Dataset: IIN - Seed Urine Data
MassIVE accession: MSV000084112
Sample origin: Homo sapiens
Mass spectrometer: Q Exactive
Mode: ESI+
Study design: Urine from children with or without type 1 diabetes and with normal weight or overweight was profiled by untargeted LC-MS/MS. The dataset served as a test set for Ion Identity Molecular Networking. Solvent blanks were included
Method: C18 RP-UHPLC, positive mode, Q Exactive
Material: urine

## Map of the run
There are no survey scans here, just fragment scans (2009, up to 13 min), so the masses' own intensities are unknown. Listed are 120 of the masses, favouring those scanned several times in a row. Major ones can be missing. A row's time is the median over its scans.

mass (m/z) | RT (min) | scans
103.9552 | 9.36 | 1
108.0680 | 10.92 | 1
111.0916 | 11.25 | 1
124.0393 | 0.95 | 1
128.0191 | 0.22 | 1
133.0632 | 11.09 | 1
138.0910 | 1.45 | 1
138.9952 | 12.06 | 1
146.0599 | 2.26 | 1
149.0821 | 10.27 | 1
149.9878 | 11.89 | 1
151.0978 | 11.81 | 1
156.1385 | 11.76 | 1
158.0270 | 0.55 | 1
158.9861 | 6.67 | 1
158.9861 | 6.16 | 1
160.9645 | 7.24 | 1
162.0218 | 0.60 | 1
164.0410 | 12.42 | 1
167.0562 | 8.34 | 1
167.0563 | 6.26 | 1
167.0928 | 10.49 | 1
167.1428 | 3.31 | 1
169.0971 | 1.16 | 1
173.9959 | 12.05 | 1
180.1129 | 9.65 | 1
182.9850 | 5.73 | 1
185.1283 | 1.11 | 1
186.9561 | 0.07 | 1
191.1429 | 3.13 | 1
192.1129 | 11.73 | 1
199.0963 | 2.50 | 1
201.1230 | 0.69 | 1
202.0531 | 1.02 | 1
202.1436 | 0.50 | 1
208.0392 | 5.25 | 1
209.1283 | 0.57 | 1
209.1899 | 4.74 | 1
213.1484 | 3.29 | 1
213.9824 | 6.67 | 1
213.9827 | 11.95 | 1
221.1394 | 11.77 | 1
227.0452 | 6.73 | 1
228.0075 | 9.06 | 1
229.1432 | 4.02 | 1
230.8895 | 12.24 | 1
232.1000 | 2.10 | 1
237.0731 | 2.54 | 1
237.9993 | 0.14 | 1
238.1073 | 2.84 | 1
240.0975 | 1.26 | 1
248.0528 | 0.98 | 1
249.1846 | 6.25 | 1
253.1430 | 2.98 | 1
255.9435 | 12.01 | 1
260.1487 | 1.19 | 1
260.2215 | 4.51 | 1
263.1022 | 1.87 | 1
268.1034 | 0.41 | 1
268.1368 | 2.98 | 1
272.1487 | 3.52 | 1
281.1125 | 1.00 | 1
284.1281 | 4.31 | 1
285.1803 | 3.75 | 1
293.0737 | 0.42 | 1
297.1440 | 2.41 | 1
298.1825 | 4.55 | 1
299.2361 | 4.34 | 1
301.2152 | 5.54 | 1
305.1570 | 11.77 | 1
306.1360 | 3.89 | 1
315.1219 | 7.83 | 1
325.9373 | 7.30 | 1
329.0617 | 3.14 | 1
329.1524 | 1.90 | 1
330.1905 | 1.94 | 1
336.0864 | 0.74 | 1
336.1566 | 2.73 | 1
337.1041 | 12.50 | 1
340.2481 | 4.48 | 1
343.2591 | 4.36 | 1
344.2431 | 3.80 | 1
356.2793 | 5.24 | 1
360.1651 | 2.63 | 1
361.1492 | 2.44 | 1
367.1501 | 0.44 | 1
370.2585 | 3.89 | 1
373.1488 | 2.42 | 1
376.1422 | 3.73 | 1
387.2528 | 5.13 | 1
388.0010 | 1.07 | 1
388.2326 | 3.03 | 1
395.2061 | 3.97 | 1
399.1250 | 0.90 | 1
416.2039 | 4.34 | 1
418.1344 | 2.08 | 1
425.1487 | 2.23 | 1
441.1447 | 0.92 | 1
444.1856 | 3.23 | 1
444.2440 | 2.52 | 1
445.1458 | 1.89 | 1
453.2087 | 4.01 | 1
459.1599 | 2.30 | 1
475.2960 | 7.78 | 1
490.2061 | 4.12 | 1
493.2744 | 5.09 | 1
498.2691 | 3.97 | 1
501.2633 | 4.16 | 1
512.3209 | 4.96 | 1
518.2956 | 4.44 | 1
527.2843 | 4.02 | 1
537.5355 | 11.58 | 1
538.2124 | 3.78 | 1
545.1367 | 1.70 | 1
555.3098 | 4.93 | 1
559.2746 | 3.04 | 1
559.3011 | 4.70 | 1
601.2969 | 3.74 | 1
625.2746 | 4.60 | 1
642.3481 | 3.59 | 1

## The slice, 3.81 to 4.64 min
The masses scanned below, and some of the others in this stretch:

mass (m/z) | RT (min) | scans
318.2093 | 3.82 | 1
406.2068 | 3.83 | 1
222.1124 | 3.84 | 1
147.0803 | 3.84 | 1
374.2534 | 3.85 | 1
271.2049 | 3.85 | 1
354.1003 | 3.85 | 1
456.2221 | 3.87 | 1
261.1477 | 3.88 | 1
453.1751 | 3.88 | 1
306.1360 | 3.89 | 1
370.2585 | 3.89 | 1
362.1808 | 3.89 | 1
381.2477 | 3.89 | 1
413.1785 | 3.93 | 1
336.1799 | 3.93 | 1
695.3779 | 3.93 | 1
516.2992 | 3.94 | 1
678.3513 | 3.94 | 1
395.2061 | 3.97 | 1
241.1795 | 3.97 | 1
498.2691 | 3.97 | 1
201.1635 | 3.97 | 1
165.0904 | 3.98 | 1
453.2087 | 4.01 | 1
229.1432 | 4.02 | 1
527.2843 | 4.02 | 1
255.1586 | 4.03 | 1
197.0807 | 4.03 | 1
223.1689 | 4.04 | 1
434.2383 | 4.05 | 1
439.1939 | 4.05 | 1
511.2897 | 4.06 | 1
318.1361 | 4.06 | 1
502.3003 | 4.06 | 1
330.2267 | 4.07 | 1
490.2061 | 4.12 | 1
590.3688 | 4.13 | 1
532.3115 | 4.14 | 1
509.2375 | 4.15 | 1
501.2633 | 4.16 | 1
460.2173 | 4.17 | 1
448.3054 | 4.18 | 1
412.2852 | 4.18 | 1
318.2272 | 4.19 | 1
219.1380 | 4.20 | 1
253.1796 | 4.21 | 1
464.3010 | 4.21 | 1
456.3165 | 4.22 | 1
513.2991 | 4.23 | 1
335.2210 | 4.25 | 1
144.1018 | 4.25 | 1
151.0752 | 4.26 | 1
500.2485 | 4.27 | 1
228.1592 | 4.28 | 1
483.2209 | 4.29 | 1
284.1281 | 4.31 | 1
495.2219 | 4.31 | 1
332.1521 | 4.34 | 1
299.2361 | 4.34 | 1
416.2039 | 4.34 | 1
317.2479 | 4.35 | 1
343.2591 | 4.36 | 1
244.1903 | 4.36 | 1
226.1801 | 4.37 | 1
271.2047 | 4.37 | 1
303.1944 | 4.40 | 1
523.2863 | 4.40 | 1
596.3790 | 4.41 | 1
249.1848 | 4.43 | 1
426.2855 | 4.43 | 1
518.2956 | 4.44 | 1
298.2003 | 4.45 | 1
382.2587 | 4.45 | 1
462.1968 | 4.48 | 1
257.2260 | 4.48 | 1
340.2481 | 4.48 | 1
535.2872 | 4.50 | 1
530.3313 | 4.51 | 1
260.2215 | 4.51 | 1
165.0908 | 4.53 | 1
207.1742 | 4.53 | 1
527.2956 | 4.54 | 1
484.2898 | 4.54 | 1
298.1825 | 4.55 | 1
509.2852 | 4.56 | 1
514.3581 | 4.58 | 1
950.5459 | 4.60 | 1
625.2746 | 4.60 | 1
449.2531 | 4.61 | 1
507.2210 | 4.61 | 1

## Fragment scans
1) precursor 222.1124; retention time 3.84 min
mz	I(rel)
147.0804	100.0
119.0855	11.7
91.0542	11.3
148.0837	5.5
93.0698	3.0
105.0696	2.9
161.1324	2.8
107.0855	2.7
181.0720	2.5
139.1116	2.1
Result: Composition C12H16NO3+; not identified further. Confidence 1.00.
Fragment ions: 91.0542 C7H7+; 119.0855 C9H11+; 147.0804 C10H11O+

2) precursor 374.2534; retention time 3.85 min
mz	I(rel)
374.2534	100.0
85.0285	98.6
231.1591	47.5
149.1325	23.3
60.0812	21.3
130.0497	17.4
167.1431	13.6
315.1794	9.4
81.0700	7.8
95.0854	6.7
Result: Lipid: CAR 12:1;O2 (C19H35NO6, [M+H]+).
Fragment ions: 60.0812 C3H10N+; 81.0700 C6H9+; 85.0285 C4H5O2+; 95.0854 C7H11+; 130.0497 C5H8NO3+; 149.1325 C11H17+; 167.1431 C11H19O+; 231.1591 C12H23O4+; 315.1794 C16H27O6+; 374.2534 C19H36NO6+ (precursor)

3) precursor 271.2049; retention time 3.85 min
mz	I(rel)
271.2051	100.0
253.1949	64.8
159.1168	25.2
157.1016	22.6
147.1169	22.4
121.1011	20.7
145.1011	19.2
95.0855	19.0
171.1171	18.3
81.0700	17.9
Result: Composition C19H27O+; not identified further. Confidence 1.00. Likely class: Steroids and steroid derivatives.
Fragment ions: 81.0700 C6H9+; 95.0855 C7H11+; 121.1011 C9H13+; 145.1011 C11H13+; 147.1169 C11H15+; 157.1016 C12H13+; 159.1168 C12H15+; 171.1171 C13H15+; 253.1949 C19H25+; 271.2051 C19H27O+ (precursor)

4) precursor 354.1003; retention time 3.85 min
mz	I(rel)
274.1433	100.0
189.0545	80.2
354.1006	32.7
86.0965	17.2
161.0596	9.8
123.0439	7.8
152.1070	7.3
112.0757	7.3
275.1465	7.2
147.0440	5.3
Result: C16H20NO6S+; most likely C16H19NO6S as [M+H]+. No structure assigned. Confidence 0.99.
Possible structures for C16H19NO6S [M+H]+ (probability): O=C(C=CC=Cc1ccc(O)c(OS(=O)(=O)O)c1)N1CCCCC1 (in silico) (8%); O=C(C=CC=Cc1ccc(OS(=O)(=O)O)c(O)c1)N1CCCCC1 (in silico) (7%); not listed (85%)
Fragment ions: 86.0965 C5H12N+; 112.0757 C6H10NO+; 123.0439 C7H7O2+; 147.0440 C9H7O2+; 152.1070 C9H14NO+; 161.0596 C10H9O2+; 189.0545 C11H9O3+; 274.1433 C16H20NO3+; 354.1006 C16H20NO6S+ (precursor)

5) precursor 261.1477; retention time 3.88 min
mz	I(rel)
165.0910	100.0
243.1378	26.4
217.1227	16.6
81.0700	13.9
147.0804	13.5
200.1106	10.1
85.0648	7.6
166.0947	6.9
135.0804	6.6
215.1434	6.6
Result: Composition C16H21O3+; not identified further. Confidence 1.00.
Fragment ions: 81.0700 C6H9+; 85.0648 C5H9O+; 135.0804 C9H11O+; 147.0804 C10H11O+; 165.0910 C10H13O2+; 215.1434 C15H19O+; 217.1227 C14H17O2+; 243.1378 C16H19O2+

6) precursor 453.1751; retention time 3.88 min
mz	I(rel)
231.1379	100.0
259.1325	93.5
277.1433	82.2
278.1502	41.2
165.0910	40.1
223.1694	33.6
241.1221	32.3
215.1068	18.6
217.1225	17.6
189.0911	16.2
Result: C22H29O10+; most likely C22H28O10 as [M+H]+. No structure assigned. Confidence 0.85.
Fragment ions: 165.0910 C10H13O2+; 189.0911 C12H13O2+; 215.1068 C14H15O2+; 217.1225 C14H17O2+; 223.1694 C14H23O2+; 231.1379 C15H19O2+; 241.1221 C16H17O2+; 259.1325 C16H19O3+; 277.1433 C16H21O4+; 278.1502 C16H22O4+•

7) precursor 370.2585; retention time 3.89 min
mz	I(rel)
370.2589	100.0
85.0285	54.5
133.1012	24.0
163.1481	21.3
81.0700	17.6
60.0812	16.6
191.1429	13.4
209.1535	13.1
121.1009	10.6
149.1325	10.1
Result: Level 3: CAR 13:2;O | C20H35NO5 | [M+H]+.
Fragment ions: 60.0812 C3H10N+; 81.0700 C6H9+; 85.0285 C4H5O2+; 121.1009 C9H13+; 133.1012 C10H13+; 149.1325 C11H17+; 163.1481 C12H19+; 191.1429 C13H19O+; 209.1535 C13H21O2+; 370.2589 C20H36NO5+ (precursor)

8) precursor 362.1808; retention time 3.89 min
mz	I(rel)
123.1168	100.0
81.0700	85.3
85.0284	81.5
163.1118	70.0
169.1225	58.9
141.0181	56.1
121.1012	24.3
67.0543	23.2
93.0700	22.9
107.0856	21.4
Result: C16H28NO8+; most likely C16H24O8 as [M+NH4]+. No structure assigned. Confidence 0.97.
Fragment ions: 67.0543 C5H7+; 81.0700 C6H9+; 85.0284 C4H5O2+; 93.0700 C7H9+; 107.0856 C8H11+; 121.1012 C9H13+; 123.1168 C9H15+; 141.0181 C6H5O4+; 163.1118 C11H15O+; 169.1225 C10H17O2+

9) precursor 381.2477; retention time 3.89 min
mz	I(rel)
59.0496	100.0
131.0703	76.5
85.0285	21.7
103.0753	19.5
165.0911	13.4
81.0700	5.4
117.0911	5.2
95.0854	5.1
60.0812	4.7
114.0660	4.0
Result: C18H37O8+; most likely C18H36O8 as [M+H]+. No structure assigned. Confidence 0.92.
Possible structures for C18H36O8 [M+H]+ (probability): CC(O)COC(C)COC(C)COC(C)COC(C)COC(C)C(=O)O (in silico) (18%); CC(O)COC(C)COC(C)COC(C)C(=O)OC(C)COC(C)CO (5%); CC(O)COC(C)COC(C)COC(C)COC(C)COCCC(=O)O (3%); not listed (74%)
Fragment ions: 59.0496 C3H7O+; 81.0700 C6H9+; 85.0285 C4H5O2+; 95.0854 C7H11+; 103.0753 C5H11O2+; 117.0911 C6H13O2+; 131.0703 C6H11O3+; 165.0911 C10H13O2+

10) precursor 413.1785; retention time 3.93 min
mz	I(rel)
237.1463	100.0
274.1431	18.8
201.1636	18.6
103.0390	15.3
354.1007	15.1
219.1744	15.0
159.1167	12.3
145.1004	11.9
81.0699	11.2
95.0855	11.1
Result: C18H30NaO9+; most likely C18H30O9 as [M+Na]+. No structure assigned. This ion alone may not settle the call. Confidence 0.91.
Fragment ions: 81.0699 C6H9+; 95.0855 C7H11+; 103.0390 C4H7O3+; 145.1004 C11H13+; 159.1167 C12H15+; 201.1636 C15H21+; 219.1744 C15H23O+; 237.1463 C12H22NaO3+

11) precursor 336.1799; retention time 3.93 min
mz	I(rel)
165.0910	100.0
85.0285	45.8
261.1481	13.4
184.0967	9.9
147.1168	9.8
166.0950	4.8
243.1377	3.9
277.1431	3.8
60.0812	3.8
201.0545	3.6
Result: Composition C18H26NO5+; not identified further. Confidence 1.00.
Fragment ions: 85.0285 C4H5O2+; 147.1168 C11H15+; 165.0910 C10H13O2+; 184.0967 C9H14NO3+; 261.1481 C16H21O3+

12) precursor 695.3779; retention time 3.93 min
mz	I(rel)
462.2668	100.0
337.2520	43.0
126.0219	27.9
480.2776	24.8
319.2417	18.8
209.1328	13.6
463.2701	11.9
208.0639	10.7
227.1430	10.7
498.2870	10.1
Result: Composition C32H59N2O12S+; not identified further.

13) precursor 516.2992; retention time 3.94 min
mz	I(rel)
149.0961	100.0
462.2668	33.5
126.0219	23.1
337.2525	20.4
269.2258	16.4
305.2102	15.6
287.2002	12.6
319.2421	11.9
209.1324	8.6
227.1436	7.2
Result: [M+H]+ of C26H45NO7S: Taurocholic acid, CC(CCC(=O)NCCS(=O)(=O)O)C1CCC2C3C(O)CC4CC(O)CCC4(C)C3CC(O)C12C, or an isomer much like it. Confidence 0.90.
Possible structures for C26H45NO7S [M+H]+ (probability): Taurocholic acid, CC(CCC(=O)NCCS(=O)(=O)O)C1CCC2C3C(O)CC4CC(O)CCC4(C)C3CC(O)C12C (17%); CC(CCC(=O)NCCS(=O)(=O)O)C1CCC2C3(O)CCC4CC(O)CCC4(C)C3CC(O)C12C (10%); CC(CCC(=O)NCCS(=O)(=O)O)C1CCC2C3CC(O)C4CC(O)CCC4(C)C3CC(O)C12C (3%); not listed (70%)
Fragment ions: 126.0219 C2H8NO3S+; 149.0961 C10H13O+; 209.1324 C16H17+; 227.1436 C16H19O+; 269.2258 C20H29+; 287.2002 C19H27O2+; 305.2102 C19H29O3+; 319.2421 C24H31+; 337.2525 C24H33O+; 462.2668 C26H40NO4S+

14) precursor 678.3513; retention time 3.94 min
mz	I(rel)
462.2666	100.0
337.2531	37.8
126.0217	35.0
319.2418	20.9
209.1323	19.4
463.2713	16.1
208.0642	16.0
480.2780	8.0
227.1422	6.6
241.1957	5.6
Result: Composition C32H56NO12S+; not identified further. Confidence 0.95. Likely class: Steroids and steroid derivatives.
Fragment ions: 126.0217 C2H8NO3S+; 208.0642 C7H14NO4S+; 209.1323 C16H17+; 227.1422 C16H19O+; 241.1957 C18H25+; 319.2418 C24H31+; 337.2531 C24H33O+; 480.2780 C26H42NO5S+

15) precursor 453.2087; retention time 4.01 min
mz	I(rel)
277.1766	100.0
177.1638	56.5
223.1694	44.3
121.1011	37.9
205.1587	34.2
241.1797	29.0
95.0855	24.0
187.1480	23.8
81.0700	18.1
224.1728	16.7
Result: C21H34NaO9+; most likely C21H34O9 as [M+Na]+. No structure assigned. Confidence 0.98.
Fragment ions: 81.0700 C6H9+; 95.0855 C7H11+; 121.1011 C9H13+; 177.1638 C13H21+; 187.1480 C14H19+; 205.1587 C14H21O+; 223.1694 C14H23O2+; 241.1797 C14H25O3+; 277.1766 C15H26NaO3+

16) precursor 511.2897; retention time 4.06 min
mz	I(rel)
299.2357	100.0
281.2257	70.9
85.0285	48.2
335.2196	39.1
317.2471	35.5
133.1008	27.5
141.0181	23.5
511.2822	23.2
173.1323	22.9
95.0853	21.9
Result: C27H43O9+; most likely C27H42O9 as [M+H]+. No structure assigned. Confidence 0.91. Likely class: Steroids and steroid derivatives.
Fragment ions: 85.0285 C4H5O2+; 95.0853 C7H11+; 133.1008 C10H13+; 141.0181 C6H5O4+; 173.1323 C13H17+; 281.2257 C21H29+; 299.2357 C21H31O+; 317.2471 C21H33O2+

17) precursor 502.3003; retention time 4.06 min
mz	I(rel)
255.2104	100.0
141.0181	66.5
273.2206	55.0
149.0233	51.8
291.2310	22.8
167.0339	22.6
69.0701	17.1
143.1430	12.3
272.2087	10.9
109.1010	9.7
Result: C25H44NO9+; most likely C25H40O9 as [M+NH4]+. No structure assigned. Confidence 0.95.
Fragment ions: 69.0701 C5H9+; 109.1010 C8H13+; 141.0181 C6H5O4+; 143.1430 C9H19O+; 149.0233 C8H5O3+; 167.0339 C8H7O4+; 255.2104 C19H27+; 273.2206 C19H29O+; 291.2310 C19H31O2+

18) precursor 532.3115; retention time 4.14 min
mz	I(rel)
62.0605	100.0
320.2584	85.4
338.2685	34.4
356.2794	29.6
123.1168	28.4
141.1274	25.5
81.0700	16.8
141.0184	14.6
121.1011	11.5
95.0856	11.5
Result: Composition C26H46NO10+; not identified further. Confidence 0.94.
Fragment ions: 62.0605 C2H8NO+; 81.0700 C6H9+; 95.0856 C7H11+; 121.1011 C9H13+; 123.1168 C9H15+; 141.0184 C6H5O4+; 141.1274 C9H17O+; 320.2584 C20H34NO2+; 338.2685 C20H36NO3+; 356.2794 C20H38NO4+

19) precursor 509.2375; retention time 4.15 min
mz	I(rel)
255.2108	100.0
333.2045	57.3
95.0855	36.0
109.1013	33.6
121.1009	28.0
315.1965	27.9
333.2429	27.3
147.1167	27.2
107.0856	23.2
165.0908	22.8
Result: Neutral losses: C6H8O6 to 333.2045. Formula candidates: C26H37O10+, score 0.86. Under C26H37O10+: assigned ions: 333.2429 C21H33O3+, 333.2045 C20H29O4+, 315.1965 C20H27O3+, 255.2108 C19H27+, 165.0908 C10H13O2+, 147.1167 C11H15+, 121.1009 C9H13+, 109.1013 C8H13+, 107.0856 C8H11+, 95.0855 C7H11+.

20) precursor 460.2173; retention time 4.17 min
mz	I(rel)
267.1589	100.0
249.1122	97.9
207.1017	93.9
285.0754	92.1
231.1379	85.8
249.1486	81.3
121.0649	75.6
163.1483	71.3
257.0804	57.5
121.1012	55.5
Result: C21H34NO10+; most likely C21H30O10 as [M+NH4]+. No structure assigned. Confidence 0.95.
Fragment ions: 121.0649 C8H9O+; 121.1012 C9H13+; 163.1483 C12H19+; 207.1017 C12H15O3+; 231.1379 C15H19O2+; 249.1122 C14H17O4+; 249.1486 C15H21O3+; 267.1589 C15H23O4+

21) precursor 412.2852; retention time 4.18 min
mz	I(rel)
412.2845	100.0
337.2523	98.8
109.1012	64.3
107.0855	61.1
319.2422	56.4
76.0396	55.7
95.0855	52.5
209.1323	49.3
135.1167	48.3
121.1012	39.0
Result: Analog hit: glycodeoxycholic acid | CC(CCC(=O)NCC(=O)O)C1CCC2C3CCC4CC(O)CCC4(C)C3CC(O)C12C | [M+H-2H2O]+ | delta -2.0157 | -H2. That gives C26H38NO3+. The scaffold is a hypothesis.
Fragment ions: 76.0396 C2H6NO2+; 95.0855 C7H11+; 107.0855 C8H11+; 109.1012 C8H13+; 121.1012 C9H13+; 135.1167 C10H15+; 209.1323 C16H17+; 319.2422 C24H31+; 337.2523 C24H33O+; 412.2845 C26H38NO3+ (precursor)

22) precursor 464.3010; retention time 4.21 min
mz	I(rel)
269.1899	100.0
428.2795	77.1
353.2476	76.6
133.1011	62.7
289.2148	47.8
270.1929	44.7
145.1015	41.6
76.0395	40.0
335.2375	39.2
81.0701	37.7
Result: C26H42NO6+; most likely C26H41NO6 as [M+H]+. No structure assigned. Confidence 0.91.
Fragment ions: 76.0395 C2H6NO2+; 81.0701 C6H9+; 133.1011 C10H13+; 145.1015 C11H13+; 269.1899 C19H25O+; 289.2148 C19H29O2+; 335.2375 C24H31O+; 353.2476 C24H33O2+; 428.2795 C26H38NO4+

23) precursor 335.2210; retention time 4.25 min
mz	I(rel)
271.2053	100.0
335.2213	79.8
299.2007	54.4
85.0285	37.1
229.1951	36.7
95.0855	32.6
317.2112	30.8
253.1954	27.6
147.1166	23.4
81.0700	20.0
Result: Composition C20H31O4+; not identified further. Confidence 1.00.
Fragment ions: 81.0700 C6H9+; 85.0285 C4H5O2+; 95.0855 C7H11+; 147.1166 C11H15+; 229.1951 C17H25+; 253.1954 C19H25+; 271.2053 C19H27O+; 299.2007 C20H27O2+; 317.2112 C20H29O3+; 335.2213 C20H31O4+ (precursor)

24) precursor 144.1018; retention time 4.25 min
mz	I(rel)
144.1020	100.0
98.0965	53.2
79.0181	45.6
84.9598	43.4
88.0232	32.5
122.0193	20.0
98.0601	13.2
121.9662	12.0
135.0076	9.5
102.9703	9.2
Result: Composition C7H14NO2+; not identified further.

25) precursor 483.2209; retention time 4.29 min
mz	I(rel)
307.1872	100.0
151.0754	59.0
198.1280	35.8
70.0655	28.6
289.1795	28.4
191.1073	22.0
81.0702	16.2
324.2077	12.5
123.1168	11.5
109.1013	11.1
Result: Low-mass fragments fit 123.1168 C9H15+, 109.1013 C8H13+, 81.0702 C6H9+, 70.0655 C4H8N+.

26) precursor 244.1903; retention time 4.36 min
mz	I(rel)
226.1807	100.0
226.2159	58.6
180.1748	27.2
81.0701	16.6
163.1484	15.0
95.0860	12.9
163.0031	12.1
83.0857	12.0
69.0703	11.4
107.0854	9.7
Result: C13H26NO3+; most likely C13H25NO3 as [M+H]+. No structure assigned. Confidence 0.93.
Possible structures for C13H25NO3 [M+H]+ (probability): 13-amino-13-oxotridecanoic acid, NC(=O)CCCCCCCCCCCC(=O)O (in silico) (21%); not listed (79%)
Fragment ions: 69.0703 C5H9+; 81.0701 C6H9+; 83.0857 C6H11+; 95.0860 C7H11+; 107.0854 C8H11+; 163.1484 C12H19+; 180.1748 C12H22N+; 226.1807 C13H24NO2+

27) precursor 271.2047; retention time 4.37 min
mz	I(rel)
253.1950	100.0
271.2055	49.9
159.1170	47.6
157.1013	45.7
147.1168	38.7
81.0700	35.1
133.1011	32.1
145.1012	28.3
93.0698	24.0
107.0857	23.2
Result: Composition C19H27O+; not identified further. Confidence 1.00. Likely class: Steroids and steroid derivatives.
Fragment ions: 81.0700 C6H9+; 93.0698 C7H9+; 107.0857 C8H11+; 133.1011 C10H13+; 145.1012 C11H13+; 147.1168 C11H15+; 157.1013 C12H13+; 159.1170 C12H15+; 253.1950 C19H25+; 271.2055 C19H27O+ (precursor)

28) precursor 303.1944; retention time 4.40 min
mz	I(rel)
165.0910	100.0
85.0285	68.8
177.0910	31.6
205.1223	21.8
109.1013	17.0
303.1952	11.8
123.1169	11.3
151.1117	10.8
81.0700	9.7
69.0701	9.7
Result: Composition C19H27O3+; not identified further. Confidence 1.00.
Fragment ions: 69.0701 C5H9+; 81.0700 C6H9+; 85.0285 C4H5O2+; 109.1013 C8H13+; 123.1169 C9H15+; 151.1117 C10H15O+; 165.0910 C10H13O2+; 177.0910 C11H13O2+; 205.1223 C13H17O2+; 303.1952 C19H27O3+ (precursor)

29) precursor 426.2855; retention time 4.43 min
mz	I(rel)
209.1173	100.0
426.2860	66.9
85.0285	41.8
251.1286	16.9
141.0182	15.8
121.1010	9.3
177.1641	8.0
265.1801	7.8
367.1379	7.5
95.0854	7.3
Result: Lipid: CAR 16:3;O2 (C23H39NO6, [M+H]+).
Fragment ions: 85.0285 C4H5O2+; 95.0854 C7H11+; 121.1010 C9H13+; 141.0182 C6H5O4+; 177.1641 C13H21+; 209.1173 C12H17O3+; 251.1286 C14H19O4+; 265.1801 C16H25O3+; 426.2860 C23H40NO6+ (precursor)

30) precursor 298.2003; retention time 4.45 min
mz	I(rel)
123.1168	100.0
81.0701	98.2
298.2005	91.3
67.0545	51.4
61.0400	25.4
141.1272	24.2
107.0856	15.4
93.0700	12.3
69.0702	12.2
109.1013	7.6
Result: Best ion formula, uncertain: C16H28NO4+. This ion alone may not settle the call. Confidence 0.63.
Fragment ions: 67.0545 C5H7+; 69.0702 C5H9+; 81.0701 C6H9+; 93.0700 C7H9+; 107.0856 C8H11+; 109.1013 C8H13+; 123.1168 C9H15+; 141.1272 C9H17O+; 298.2005 C16H28NO4+ (precursor)

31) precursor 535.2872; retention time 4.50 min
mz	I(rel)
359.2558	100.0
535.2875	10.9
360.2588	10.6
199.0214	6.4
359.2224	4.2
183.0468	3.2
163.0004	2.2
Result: C27H44NaO9+; most likely C27H44O9 as [M+Na]+. No structure assigned. Confidence 0.97. Likely class: Steroids and steroid derivatives.
Possible structures for C27H44O9 [M+Na]+ (probability): Pregnanetriol 3a-O-b-glucuronide, CC(O)C1(O)CCC2C3CCC4CC(OC5OC(C(=O)O)C(O)C(O)C5O)CCC4(C)C3CCC21C (9%); CC(O)C1CCC2C3CC(O)C4CC(OC5OC(C(=O)O)C(O)C(O)C5O)CCC4(C)C3CCC12C (4%); not listed (87%)
Fragment ions: 199.0214 C6H8NaO6+; 359.2224 C22H31O4+; 359.2558 C21H36NaO3+; 535.2875 C27H44NaO9+ (precursor)

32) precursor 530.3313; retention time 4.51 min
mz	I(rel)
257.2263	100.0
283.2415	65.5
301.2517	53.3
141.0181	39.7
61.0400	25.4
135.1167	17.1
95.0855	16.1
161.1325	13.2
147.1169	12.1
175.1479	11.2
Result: Comes out with scan 31, and the two masses fit one molecule, C27H44O9, as [M+Na]+ there and [M+NH4]+ here. The ion is then C27H48NO9+.
Possible structures for C27H44O9 [M+NH4]+ (probability): Pregnanetriol 3a-O-b-glucuronide, CC(O)C1(O)CCC2C3CCC4CC(OC5OC(C(=O)O)C(O)C(O)C5O)CCC4(C)C3CCC21C (36%); CC(O)C1CCC2C3CC(OC4OC(C(=O)O)C(O)C(O)C4O)C4CC(O)CCC4(C)C3CCC12C (7%); CC(O)C1CCC2C3CC(O)C4CC(OC5OC(C(=O)O)C(O)C(O)C5O)CCC4(C)C3CCC12C (6%); CC12CCC(O)CC1CCC1C2CCC2(C)C(C(CO)OC3OC(C(=O)O)C(O)C(O)C3O)CCC12 (4%); not listed (47%)
Fragment ions: 95.0855 C7H11+; 135.1167 C10H15+; 141.0181 C6H5O4+; 147.1169 C11H15+; 161.1325 C12H17+; 175.1479 C13H19+; 257.2263 C19H29+; 283.2415 C21H31+; 301.2517 C21H33O+

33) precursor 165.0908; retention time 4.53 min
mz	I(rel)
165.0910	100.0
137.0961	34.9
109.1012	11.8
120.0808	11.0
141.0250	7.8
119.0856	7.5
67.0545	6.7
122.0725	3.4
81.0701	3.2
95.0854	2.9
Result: Neutral losses: CO to 137.0961, CH2O2 to 119.0856. Low-mass fragments fit 137.0961 C9H13O+, 120.0808 C8H10N+, 119.0856 C9H11+, 109.1012 C8H13+, 95.0854 C7H11+, 81.0701 C6H9+, 67.0545 C5H7+.

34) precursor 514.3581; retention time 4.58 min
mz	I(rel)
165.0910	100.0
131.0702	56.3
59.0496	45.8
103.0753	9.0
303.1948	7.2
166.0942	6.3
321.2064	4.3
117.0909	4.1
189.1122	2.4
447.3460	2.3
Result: C24H52NO10+; most likely C24H48O10 as [M+NH4]+. No structure assigned. Confidence 0.97.
Possible structures for C24H48O10 [M+NH4]+ (probability): CC(O)COC(C)COC(C)COC(C)COC(C)COC(C)COC(C)COC(C)C(=O)O (in silico) (12%); CC(O)COC(C)COC(C)COC(C)C(=O)OC(C)COC(C)COC(C)COC(C)CO (7%); CC(O)COC(C)COC(C)COC(C)COC(C)COC(C)COC(C)COCCC(=O)O (4%); not listed (77%)
Fragment ions: 59.0496 C3H7O+; 103.0753 C5H11O2+; 117.0909 C6H13O2+; 131.0702 C6H11O3+; 165.0910 C10H13O2+

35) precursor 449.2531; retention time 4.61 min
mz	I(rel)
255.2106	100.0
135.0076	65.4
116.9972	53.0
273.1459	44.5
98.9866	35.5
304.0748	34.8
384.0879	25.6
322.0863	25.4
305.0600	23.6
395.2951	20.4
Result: Composition C25H37O7+; not identified further. Confidence 0.98.
Fragment ions: 255.2106 C19H27+

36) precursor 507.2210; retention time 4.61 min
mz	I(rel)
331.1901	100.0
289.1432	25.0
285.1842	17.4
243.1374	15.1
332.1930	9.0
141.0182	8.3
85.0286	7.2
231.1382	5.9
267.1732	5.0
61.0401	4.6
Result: Composition C26H35O10+; not identified further. Confidence 0.93.
Fragment ions: 85.0286 C4H5O2+; 141.0182 C6H5O4+; 231.1382 C15H19O2+; 243.1374 C16H19O2+; 267.1732 C19H23O+; 285.1842 C19H25O2+; 289.1432 C17H21O4+; 331.1901 C20H27O4+

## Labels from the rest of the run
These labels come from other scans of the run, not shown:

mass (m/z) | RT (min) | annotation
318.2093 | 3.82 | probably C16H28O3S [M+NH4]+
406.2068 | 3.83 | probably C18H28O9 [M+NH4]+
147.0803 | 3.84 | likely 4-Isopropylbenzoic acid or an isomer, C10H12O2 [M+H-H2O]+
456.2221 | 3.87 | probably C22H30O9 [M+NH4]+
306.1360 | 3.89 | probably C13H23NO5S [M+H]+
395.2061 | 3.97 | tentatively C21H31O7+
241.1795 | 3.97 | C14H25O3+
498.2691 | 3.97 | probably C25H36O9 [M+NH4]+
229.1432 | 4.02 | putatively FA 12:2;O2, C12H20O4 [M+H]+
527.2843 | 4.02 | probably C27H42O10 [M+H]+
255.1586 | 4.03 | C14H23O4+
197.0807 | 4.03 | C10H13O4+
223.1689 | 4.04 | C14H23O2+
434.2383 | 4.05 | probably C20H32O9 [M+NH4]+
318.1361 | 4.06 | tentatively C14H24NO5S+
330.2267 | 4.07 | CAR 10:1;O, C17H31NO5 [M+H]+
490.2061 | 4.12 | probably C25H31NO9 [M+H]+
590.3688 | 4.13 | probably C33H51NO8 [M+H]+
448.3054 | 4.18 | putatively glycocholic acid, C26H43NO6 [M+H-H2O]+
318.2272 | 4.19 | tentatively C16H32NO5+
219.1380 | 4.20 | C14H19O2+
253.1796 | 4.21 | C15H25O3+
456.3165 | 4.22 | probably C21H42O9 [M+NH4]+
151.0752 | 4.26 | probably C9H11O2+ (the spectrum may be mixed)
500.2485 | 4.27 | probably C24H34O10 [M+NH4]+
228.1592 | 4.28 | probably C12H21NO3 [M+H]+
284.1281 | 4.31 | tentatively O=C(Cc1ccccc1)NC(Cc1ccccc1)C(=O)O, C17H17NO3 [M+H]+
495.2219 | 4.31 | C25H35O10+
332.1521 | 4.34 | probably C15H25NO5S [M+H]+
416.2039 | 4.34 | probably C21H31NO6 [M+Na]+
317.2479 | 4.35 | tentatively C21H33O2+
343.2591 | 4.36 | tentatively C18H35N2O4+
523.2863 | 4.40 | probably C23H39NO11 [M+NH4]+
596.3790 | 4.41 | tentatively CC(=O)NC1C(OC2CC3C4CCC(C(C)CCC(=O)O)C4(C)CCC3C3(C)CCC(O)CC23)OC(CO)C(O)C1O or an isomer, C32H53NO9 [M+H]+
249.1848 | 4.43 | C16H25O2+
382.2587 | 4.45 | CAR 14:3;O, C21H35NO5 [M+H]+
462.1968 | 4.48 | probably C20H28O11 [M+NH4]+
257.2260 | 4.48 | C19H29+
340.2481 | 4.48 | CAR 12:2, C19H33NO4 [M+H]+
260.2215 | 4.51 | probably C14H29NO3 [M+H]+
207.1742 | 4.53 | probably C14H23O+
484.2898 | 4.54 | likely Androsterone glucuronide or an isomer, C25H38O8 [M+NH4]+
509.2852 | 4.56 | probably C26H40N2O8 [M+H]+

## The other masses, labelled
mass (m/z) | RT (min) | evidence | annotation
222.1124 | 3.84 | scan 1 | C12H16NO3+
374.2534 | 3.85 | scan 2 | CAR 12:1;O2, C19H35NO6 [M+H]+
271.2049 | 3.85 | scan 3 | C19H27O+
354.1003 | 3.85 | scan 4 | probably C16H19NO6S [M+H]+
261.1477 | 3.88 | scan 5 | C16H21O3+
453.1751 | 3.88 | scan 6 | probably C22H28O10 [M+H]+
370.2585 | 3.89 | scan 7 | CAR 13:2;O, C20H35NO5 [M+H]+
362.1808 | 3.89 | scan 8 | probably C16H24O8 [M+NH4]+
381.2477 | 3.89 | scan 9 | probably C18H36O8 [M+H]+
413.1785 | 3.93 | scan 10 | probably C18H30O9 [M+Na]+
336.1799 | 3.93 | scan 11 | C18H26NO5+
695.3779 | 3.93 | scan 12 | probably C32H59N2O12S+
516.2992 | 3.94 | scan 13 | Taurocholic acid or an isomer, C26H45NO7S [M+H]+
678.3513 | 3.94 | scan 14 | C32H56NO12S+
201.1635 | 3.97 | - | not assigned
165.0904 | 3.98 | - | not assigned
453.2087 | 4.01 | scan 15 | probably C21H34O9 [M+Na]+
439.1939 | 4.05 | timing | probably [M+Na]+ of the molecule that gives 434.2383 (C20H32O9)
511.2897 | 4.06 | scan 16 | probably C27H42O9 [M+H]+
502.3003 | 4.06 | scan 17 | probably C25H40O9 [M+NH4]+
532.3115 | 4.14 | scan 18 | C26H46NO10+
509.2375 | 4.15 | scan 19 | not assigned
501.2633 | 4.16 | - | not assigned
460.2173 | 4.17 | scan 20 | probably C21H30O10 [M+NH4]+
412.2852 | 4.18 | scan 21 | C26H38NO3+
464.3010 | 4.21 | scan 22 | probably C26H41NO6 [M+H]+
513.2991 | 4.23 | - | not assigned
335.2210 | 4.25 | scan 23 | C20H31O4+
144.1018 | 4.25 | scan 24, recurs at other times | probably C7H14NO2+ (perhaps background, or a peak's tail)
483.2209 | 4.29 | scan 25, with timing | probably [M+H]+ of the molecule that gives 500.2485 (C24H34O10)
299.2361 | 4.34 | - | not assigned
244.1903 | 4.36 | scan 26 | probably C13H25NO3 [M+H]+
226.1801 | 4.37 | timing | probably [M+H-H2O]+ of the molecule that gives 244.1903 (C13H25NO3)
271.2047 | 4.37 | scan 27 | C19H27O+
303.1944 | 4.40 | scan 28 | C19H27O3+
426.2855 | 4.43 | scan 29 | CAR 16:3;O2, C23H39NO6 [M+H]+
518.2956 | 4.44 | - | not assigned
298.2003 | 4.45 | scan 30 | tentatively C16H28NO4+
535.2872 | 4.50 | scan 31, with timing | probably [M+Na]+ of the molecule that gives 530.3313 (C27H44O9)
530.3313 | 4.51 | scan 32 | probably C27H44O9 [M+NH4]+
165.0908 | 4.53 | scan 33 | not assigned
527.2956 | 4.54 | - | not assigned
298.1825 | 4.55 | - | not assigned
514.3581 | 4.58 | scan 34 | probably C24H48O10 [M+NH4]+
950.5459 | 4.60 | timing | probably [2M+NH4]+ of the molecule that gives 484.2898 (likely Androsterone glucuronide or an isomer)
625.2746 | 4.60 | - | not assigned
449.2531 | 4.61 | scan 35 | C25H37O7+
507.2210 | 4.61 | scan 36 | C26H35O10+

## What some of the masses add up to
- At 4.05 min, 2 masses probably come from one molecule, C20H32O9: 434.2383 [M+NH4]+ and 439.1939 [M+Na]+.
- At 4.27 min, 2 masses probably come from one molecule, C24H34O10: 500.2485 [M+NH4]+ and 483.2209 [M+H]+.
- At 4.36 min, 2 masses probably come from one molecule, C13H25NO3: 244.1903 [M+H]+ and 226.1801 [M+H-H2O]+.
- At 4.51 min, 2 masses probably come from one molecule, C27H44O9: 530.3313 [M+NH4]+ and 535.2872 [M+Na]+.
- At 4.54 min, 2 masses probably come from one molecule, likely Androsterone glucuronide or an isomer (C25H38O8): 484.2898 [M+NH4]+ and 950.5459 [2M+NH4]+.